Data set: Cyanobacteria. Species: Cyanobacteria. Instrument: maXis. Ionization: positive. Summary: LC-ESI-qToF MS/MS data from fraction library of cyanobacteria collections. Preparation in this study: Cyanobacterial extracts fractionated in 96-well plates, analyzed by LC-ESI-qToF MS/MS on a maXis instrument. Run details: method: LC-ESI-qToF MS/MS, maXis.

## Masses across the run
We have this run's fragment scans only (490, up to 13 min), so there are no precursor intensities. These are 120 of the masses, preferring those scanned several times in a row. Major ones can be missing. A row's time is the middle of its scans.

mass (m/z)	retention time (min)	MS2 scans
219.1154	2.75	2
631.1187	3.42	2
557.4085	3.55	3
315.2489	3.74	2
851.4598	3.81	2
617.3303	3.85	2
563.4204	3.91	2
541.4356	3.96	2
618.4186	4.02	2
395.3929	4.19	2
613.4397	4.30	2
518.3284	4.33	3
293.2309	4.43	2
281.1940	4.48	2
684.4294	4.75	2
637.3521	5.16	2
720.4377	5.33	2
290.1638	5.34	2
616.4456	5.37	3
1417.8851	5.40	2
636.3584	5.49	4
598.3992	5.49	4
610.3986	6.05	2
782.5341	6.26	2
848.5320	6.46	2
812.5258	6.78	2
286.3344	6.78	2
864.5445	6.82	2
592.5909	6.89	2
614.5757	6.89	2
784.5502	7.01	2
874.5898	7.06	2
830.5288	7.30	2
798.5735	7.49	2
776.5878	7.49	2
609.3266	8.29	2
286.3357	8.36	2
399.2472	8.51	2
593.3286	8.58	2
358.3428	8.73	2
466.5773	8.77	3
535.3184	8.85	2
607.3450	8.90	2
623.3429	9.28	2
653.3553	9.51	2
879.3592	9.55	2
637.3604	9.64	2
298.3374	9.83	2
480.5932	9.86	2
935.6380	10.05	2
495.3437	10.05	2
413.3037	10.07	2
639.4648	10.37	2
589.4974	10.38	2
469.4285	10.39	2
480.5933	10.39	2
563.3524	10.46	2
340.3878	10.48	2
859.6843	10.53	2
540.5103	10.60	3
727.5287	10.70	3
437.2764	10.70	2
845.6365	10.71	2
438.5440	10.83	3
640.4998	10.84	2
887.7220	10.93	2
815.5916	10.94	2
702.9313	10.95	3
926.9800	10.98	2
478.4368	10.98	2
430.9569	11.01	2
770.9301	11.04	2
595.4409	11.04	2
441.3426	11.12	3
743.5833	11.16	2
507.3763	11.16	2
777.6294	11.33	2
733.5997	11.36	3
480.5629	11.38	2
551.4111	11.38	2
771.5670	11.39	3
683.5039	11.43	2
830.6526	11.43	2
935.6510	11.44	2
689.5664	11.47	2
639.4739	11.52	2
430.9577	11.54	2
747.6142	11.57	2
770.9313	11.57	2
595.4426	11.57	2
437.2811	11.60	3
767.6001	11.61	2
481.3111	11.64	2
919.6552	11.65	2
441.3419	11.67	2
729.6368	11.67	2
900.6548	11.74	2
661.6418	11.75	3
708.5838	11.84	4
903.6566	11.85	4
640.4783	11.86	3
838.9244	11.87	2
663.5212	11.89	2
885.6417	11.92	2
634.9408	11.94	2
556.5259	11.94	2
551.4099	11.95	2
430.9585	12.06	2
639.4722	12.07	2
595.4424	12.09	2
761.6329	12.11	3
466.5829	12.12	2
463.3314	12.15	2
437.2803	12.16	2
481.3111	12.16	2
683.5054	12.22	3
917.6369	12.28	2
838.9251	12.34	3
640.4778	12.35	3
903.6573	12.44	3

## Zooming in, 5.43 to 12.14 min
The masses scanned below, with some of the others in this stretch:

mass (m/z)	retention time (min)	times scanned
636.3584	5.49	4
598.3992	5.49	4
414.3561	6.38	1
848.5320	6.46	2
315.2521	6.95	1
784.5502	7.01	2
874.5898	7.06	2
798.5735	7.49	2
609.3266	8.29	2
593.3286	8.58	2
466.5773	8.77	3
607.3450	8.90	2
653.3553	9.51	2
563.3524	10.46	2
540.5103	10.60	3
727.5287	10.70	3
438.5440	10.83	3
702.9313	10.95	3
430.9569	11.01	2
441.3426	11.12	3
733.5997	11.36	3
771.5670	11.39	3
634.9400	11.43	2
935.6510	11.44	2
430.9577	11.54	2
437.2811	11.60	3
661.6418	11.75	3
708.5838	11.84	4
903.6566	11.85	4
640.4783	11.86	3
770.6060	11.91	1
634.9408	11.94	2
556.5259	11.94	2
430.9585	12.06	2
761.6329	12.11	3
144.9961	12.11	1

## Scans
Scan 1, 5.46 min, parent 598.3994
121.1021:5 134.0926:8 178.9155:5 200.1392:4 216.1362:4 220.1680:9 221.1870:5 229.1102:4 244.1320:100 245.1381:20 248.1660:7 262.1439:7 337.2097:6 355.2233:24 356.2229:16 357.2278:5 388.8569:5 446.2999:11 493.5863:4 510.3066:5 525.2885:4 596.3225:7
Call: Tentative composition C30H57NNaO9+. Another ion of the same compound would help confirm this. (p = 0.54).
Peak assignments:
  510.3066 C25H45NNaO8+ (loss of C5H12O)
  248.1660 C15H22NO2+
  221.1870 C13H26NaO+
  200.1392 C12H19NNa+
  134.0926 C7H13NNa+
  121.1021 C9H13+

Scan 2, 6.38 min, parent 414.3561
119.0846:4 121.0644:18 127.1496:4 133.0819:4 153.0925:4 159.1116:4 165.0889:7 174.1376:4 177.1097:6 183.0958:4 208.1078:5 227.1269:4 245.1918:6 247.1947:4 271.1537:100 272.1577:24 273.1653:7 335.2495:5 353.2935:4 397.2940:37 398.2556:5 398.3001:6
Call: Tentative composition C24H48NO4+. This scan alone may not settle the call. Much of the strong signal is not assigned to this ion.

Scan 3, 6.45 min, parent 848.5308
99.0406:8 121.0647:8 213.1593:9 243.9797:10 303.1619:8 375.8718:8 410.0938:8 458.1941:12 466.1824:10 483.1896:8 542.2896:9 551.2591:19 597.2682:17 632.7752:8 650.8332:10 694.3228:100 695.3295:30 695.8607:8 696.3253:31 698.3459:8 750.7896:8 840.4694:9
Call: Tentative composition C48H75NNaO10+. Another ion of the same compound would help confirm this.

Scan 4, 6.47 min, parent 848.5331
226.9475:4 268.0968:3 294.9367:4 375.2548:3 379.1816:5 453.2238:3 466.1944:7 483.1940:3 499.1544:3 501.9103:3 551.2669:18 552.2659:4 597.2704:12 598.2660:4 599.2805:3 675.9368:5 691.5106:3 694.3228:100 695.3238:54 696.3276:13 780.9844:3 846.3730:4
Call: Tentative composition C48H75NNaO10+. Another ion of the same compound would help confirm this.

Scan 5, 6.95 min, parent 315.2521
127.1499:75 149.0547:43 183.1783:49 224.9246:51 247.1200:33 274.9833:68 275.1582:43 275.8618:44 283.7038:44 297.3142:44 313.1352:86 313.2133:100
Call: Tentative composition C18H35O4+. Another ion of the same compound would help confirm this.

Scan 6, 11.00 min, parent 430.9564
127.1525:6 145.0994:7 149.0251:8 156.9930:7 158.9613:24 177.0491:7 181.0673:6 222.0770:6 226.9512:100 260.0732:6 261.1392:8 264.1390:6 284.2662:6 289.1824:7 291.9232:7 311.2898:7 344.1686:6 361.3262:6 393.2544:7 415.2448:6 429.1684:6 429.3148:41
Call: Reads as inorganic or metal-containing ion. This scan alone may not settle the call. (p = 0.77)

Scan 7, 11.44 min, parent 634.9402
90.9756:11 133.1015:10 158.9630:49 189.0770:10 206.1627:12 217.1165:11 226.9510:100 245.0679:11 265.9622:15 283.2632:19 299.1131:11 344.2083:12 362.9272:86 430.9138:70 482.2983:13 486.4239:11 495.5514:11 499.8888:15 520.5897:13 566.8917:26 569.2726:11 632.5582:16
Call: Reads as inorganic or metal-containing ion. This scan alone may not settle the call. (p = 0.68)

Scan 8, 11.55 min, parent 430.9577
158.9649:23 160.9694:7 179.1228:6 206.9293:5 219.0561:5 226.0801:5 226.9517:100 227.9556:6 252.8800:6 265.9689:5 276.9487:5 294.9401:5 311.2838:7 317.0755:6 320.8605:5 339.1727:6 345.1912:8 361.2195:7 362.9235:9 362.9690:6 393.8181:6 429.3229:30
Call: Reads as inorganic or metal-containing ion. This scan alone may not settle the call. (p = 0.58)

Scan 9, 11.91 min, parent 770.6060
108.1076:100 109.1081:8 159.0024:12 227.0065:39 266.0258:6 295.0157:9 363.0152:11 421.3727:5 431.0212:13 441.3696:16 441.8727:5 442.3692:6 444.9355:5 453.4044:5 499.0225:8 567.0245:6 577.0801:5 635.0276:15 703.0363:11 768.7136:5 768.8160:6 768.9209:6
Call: Tentative composition C44H85NO7P+. Much of the strong signal is not assigned to this ion.

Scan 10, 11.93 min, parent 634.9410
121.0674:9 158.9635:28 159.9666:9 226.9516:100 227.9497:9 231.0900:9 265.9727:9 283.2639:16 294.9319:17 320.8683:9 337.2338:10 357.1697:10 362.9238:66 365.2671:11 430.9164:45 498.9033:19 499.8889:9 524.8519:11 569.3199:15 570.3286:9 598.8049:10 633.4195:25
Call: Reads as inorganic or metal-containing ion. This scan alone may not settle the call. (p = 0.76)

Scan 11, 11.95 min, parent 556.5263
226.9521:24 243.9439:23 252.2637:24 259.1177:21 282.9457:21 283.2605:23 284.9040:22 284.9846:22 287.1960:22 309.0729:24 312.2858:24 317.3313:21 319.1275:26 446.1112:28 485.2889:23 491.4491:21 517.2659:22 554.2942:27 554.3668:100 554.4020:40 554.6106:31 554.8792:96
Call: Tentative composition C34H70NO4+. This scan alone may not settle the call.

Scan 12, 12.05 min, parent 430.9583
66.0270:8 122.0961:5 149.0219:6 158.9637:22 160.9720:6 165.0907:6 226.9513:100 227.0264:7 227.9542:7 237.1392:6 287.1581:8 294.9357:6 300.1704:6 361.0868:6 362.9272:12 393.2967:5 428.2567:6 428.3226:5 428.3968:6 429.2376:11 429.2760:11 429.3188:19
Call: Reads as inorganic or metal-containing ion. This scan alone may not settle the call. (p = 0.51)

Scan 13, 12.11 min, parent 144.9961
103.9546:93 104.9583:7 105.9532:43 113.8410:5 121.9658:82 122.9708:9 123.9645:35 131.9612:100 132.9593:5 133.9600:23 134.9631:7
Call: Reads as inorganic or metal-containing ion. (p = 0.80)

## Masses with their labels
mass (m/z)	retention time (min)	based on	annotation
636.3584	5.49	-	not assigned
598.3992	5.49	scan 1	tentatively C30H57NNaO9+
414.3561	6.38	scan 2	tentatively C24H48NO4+ (the spectrum may be mixed)
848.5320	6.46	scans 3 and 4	tentatively C48H75NNaO10+
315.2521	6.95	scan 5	tentatively C18H35O4+
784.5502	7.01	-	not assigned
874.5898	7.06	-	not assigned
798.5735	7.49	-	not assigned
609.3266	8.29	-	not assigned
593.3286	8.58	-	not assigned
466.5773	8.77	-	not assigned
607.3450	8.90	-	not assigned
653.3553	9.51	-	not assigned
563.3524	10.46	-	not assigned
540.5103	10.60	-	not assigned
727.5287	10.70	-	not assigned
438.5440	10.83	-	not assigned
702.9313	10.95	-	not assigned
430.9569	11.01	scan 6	probably an inorganic or metal-containing ion
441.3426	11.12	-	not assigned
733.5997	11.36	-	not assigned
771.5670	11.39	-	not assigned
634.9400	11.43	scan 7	probably an inorganic or metal-containing ion
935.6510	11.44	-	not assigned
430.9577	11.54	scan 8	probably an inorganic or metal-containing ion
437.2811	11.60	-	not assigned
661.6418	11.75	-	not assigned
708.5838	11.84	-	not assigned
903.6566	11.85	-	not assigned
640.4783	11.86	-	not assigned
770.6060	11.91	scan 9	tentatively C44H85NO7P+ (the spectrum may be mixed)
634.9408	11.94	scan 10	probably an inorganic or metal-containing ion
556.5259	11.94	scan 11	tentatively C34H70NO4+
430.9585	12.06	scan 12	probably an inorganic or metal-containing ion
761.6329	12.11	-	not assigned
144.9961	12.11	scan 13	probably an inorganic or metal-containing ion